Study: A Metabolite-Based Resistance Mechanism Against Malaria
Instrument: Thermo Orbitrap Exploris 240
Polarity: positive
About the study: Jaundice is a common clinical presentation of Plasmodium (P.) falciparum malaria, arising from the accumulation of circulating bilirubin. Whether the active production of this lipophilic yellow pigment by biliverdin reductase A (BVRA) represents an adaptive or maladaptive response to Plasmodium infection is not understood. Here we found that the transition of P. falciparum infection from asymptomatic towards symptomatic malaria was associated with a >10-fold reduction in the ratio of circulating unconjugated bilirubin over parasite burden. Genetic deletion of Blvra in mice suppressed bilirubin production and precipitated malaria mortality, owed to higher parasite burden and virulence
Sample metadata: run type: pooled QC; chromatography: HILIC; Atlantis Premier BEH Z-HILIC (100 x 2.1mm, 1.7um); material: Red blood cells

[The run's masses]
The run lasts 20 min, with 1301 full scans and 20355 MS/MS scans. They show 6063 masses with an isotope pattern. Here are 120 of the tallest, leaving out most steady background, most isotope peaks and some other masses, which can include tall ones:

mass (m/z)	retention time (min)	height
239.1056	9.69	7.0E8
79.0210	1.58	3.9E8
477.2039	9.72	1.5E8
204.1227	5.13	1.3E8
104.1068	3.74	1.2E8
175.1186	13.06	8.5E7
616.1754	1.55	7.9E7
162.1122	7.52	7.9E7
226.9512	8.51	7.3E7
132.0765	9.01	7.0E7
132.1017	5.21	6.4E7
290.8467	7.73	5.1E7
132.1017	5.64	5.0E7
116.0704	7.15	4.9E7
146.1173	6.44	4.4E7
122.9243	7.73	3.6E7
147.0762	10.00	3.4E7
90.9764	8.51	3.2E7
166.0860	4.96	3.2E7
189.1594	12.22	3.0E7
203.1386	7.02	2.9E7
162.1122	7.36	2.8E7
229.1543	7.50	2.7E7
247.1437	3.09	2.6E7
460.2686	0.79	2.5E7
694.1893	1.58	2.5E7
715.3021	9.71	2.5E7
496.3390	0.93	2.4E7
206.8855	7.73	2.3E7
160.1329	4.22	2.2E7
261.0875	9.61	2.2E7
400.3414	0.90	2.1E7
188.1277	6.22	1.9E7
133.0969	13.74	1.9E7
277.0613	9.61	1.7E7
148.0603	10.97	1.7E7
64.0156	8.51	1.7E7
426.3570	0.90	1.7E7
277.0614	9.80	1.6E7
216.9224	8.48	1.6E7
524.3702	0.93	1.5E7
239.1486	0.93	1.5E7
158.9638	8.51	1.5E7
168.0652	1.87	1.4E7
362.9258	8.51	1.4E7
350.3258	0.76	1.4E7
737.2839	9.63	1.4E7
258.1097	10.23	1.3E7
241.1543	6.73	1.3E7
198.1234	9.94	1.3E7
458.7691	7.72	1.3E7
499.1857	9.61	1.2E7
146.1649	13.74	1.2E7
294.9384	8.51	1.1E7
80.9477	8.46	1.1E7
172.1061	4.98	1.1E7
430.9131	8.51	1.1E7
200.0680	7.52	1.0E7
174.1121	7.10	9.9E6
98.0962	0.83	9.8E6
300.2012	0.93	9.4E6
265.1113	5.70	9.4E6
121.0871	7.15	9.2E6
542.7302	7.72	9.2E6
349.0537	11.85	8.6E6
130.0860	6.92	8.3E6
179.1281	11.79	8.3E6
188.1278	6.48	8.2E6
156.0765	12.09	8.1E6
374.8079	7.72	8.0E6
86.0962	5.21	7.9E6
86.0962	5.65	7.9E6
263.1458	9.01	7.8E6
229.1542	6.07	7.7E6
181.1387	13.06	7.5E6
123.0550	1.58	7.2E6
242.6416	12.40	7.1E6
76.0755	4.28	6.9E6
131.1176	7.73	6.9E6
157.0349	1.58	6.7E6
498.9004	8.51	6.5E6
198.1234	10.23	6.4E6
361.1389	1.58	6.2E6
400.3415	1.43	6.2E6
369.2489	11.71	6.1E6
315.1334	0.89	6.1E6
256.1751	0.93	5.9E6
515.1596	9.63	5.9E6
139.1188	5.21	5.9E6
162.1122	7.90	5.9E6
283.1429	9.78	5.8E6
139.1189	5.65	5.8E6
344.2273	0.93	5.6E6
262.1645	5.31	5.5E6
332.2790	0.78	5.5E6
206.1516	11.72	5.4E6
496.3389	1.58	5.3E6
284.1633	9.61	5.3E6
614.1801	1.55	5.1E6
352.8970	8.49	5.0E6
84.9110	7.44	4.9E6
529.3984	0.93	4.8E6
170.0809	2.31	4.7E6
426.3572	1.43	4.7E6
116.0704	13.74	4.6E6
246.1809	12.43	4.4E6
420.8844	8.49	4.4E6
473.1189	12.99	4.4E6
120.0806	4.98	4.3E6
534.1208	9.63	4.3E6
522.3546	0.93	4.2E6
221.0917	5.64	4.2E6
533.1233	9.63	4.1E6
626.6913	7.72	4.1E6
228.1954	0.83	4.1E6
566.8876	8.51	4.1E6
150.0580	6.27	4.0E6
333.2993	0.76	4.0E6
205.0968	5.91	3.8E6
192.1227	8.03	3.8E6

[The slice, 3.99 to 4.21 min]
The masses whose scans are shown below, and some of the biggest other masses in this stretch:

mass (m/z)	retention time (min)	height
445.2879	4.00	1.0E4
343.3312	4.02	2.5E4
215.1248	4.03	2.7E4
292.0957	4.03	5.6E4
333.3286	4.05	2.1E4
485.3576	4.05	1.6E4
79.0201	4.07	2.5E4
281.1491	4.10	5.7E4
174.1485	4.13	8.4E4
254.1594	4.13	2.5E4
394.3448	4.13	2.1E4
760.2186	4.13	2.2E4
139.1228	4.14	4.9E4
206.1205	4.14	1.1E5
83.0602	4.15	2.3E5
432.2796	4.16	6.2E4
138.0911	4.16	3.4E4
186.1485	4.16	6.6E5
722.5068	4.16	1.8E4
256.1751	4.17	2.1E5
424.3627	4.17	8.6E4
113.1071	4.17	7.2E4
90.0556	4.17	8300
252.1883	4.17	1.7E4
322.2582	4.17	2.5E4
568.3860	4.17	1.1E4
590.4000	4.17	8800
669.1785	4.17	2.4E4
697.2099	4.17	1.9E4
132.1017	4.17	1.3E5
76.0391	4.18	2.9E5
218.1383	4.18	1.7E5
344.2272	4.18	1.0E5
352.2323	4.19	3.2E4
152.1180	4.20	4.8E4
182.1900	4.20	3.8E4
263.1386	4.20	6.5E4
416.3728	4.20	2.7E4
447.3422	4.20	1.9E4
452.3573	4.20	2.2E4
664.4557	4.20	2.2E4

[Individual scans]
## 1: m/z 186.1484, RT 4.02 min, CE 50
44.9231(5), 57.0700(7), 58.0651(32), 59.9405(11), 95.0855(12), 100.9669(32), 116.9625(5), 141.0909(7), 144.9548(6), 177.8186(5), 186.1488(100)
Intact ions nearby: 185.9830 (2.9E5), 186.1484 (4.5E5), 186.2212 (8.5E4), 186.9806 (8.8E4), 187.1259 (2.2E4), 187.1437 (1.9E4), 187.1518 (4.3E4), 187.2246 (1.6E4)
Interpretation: Composition C10H20NO2+; not identified further. This scan alone may not settle the call.

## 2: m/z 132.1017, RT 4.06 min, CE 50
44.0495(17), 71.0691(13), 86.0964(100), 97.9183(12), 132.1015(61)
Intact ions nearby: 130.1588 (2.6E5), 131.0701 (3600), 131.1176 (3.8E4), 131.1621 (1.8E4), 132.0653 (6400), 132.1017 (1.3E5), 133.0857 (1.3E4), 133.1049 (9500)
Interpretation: Likely formula C6H13NO2 ([M+H]+, ion C6H14NO2+). (p = 0.86).
Annotated peaks: 44.0495 C2H6N+ (C4H8O2 lost); 86.0964 C5H12N+ (CH2O2 lost); 132.1015 precursor
Candidates for C6H13NO2 [M+H]+, with the chance of each: Leucine, CC(C)CC(N)C(=O)O (0.34); none of these (0.66)

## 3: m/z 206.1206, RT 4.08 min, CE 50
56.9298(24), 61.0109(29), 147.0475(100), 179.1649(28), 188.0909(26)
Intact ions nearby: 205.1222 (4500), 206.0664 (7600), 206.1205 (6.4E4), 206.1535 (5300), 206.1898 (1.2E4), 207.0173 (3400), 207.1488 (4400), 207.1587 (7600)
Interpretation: Tentative composition C9H20NO2S+. (p = 0.77).
Annotated peaks: 61.0109 C2H5S+ (C7H15NO2 lost); 147.0475 C6H11O2S+ (C3H9N lost)

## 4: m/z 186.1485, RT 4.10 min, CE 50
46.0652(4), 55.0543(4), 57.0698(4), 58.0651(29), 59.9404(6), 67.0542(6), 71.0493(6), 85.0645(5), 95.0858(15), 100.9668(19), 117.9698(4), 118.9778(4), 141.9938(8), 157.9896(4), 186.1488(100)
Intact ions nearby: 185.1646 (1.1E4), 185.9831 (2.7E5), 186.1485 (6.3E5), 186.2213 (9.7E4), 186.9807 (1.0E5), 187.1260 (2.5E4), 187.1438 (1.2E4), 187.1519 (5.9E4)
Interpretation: Likely formula C10H19NO2 ([M+H]+, ion C10H20NO2+). (p = 0.91).
Annotated peaks: 46.0652 C2H8N+ (C8H12O2 lost); 55.0543 C4H7+ (C6H13NO2 lost); 57.0698 C4H9+ (C6H11NO2 lost); 58.0651 C3H8N+ (C7H12O2 lost); 67.0542 C5H7+ (C5H13NO2 lost); 71.0493 C4H7O+ (C6H13NO lost); 85.0645 C5H9O+ (C5H11NO lost); 95.0858 C7H11+ (C3H9NO2 lost); 186.1488 precursor

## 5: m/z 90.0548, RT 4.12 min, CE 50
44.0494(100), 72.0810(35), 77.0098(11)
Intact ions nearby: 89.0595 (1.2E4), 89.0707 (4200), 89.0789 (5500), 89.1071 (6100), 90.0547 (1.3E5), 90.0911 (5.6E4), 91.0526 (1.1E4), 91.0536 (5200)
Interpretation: Likely formula C3H7NO2 ([M+H]+, ion C3H8NO2+). (p = 0.83).
Annotated peaks: 44.0494 C2H6N+ (CH2O2 lost)
Candidates for C3H7NO2 [M+H]+, with the chance of each: Sarcosine, CNCC(=O)O (0.14); Alanine, CC(N)C(=O)O (0.04); beta-Alanine, NCCC(=O)O (0.03); none of these (0.79)

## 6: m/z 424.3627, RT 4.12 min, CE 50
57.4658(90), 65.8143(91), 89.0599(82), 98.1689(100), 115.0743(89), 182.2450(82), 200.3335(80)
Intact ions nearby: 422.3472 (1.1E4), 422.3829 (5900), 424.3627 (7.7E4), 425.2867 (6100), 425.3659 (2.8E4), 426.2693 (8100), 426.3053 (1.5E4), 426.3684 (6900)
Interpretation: Tentative composition C22H50NO6+. This scan alone may not settle the call. Some main peaks are unassigned, so the spectrum may be mixed.

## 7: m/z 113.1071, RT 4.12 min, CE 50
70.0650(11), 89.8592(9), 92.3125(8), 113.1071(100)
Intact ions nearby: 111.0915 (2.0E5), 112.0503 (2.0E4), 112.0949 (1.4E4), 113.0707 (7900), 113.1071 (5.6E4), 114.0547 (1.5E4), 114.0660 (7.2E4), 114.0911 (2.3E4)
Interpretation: Composition C6H13N2+; not identified further. This scan alone may not settle the call.

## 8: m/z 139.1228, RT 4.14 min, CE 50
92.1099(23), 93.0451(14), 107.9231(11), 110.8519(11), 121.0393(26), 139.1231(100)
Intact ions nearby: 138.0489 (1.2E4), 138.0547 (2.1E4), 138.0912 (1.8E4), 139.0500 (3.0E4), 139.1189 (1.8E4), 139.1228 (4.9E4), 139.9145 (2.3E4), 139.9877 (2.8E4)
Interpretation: Tentative composition C8H15N2+. The spectrum may be mixed.

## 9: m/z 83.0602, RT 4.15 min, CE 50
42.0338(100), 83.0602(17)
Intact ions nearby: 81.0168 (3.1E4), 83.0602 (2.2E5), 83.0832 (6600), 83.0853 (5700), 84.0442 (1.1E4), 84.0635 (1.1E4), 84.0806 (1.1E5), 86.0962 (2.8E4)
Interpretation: Composition C4H7N2+; not identified further. This scan alone may not settle the call. (p = 0.98).
Annotated peaks: 42.0338 C2H4N+ (C2H3N lost); 83.0602 precursor

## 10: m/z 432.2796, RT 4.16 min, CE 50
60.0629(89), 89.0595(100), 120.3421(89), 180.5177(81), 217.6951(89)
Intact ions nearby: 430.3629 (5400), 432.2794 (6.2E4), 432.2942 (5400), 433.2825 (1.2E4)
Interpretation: Tentative composition C18H42NO10+. This scan alone may not settle the call. Some main peaks are unassigned, so the spectrum may be mixed.

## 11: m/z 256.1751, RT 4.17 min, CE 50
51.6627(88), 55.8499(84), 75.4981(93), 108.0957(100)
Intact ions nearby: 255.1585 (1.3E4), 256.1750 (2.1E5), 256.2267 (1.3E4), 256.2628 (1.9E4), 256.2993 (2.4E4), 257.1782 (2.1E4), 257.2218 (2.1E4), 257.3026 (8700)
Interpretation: Composition C10H26NO6+; not identified further. Another ion of the same compound would help confirm this. Some main peaks are unassigned, so the spectrum may be mixed.

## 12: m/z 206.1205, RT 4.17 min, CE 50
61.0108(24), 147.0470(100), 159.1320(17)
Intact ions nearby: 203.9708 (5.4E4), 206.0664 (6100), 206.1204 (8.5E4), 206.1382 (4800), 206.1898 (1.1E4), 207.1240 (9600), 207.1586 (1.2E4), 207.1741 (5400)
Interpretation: Composition C9H20NO2S+; not identified further. (p = 0.93).
Annotated peaks: 61.0108 C2H5S+ (C7H15NO2 lost); 147.0470 C6H11O2S+ (C3H9N lost)

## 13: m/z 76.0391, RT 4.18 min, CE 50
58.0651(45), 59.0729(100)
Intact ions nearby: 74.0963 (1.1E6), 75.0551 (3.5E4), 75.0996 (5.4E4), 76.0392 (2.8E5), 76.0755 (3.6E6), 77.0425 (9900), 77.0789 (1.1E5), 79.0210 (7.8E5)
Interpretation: Composition C2H6NO2+; not identified further. Some main peaks are unassigned, so the spectrum may be mixed. The spectrum may be mixed.

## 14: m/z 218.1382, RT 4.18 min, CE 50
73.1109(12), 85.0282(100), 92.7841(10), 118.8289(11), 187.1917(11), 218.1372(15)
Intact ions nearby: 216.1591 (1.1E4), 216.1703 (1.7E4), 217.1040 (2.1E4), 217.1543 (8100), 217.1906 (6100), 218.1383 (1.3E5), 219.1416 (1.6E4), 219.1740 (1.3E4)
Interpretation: Composition C10H20NO4+; not identified further. This scan alone may not settle the call. (p = 0.98).
Annotated peaks: 85.0282 C4H5O2+ (C6H15NO2 lost); 218.1372 precursor

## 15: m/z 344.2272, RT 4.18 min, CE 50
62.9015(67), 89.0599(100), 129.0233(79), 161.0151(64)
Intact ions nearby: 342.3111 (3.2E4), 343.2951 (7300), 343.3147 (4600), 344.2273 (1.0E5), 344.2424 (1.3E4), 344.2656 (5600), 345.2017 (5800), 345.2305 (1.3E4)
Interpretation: [M+NH4]+ of C14H30O8; best candidate, uncertain: heptaethylene glycol, OCCOCCOCCOCCOCCOCCOCCO.

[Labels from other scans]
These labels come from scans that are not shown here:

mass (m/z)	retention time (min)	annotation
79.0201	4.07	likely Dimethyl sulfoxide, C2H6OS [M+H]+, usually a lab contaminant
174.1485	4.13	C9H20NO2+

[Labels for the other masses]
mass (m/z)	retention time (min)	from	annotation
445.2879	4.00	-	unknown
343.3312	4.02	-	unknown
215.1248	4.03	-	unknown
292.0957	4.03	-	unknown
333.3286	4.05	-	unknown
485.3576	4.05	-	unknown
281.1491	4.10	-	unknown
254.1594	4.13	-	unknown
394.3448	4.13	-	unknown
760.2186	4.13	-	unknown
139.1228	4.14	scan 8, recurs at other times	tentatively C8H15N2+ (the spectrum may be mixed) (perhaps background, or a peak's tail)
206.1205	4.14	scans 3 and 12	tentatively C9H20NO2S+
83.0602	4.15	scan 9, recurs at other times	probably C4H7N2+ (perhaps background, or a peak's tail)
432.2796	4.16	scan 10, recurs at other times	tentatively C18H42NO10+ (the spectrum may be mixed) (perhaps background, or a peak's tail)
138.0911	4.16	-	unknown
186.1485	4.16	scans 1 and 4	probably C10H19NO2 [M+H]+
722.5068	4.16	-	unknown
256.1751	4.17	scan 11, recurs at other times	probably C10H26NO6+ (the spectrum may be mixed) (perhaps background, or a peak's tail)
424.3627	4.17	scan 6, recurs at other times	tentatively C22H50NO6+ (the spectrum may be mixed) (perhaps background, or a peak's tail)
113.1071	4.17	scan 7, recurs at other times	probably C6H13N2+ (perhaps background, or a peak's tail)
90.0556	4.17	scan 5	probably C3H7NO2 [M+H]+
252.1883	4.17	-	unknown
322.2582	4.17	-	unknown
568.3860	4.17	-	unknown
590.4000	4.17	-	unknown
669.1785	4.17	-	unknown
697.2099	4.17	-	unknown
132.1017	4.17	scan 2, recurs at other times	probably C6H13NO2 [M+H]+ (perhaps background, or a peak's tail)
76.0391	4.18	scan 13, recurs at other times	probably C2H6NO2+ (the spectrum may be mixed) (perhaps background, or a peak's tail)
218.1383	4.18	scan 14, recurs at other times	probably C10H20NO4+ (perhaps background, or a peak's tail)
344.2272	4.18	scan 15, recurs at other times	tentatively heptaethylene glycol, C14H30O8 [M+NH4]+, usually a lab contaminant (perhaps background, or a peak's tail)
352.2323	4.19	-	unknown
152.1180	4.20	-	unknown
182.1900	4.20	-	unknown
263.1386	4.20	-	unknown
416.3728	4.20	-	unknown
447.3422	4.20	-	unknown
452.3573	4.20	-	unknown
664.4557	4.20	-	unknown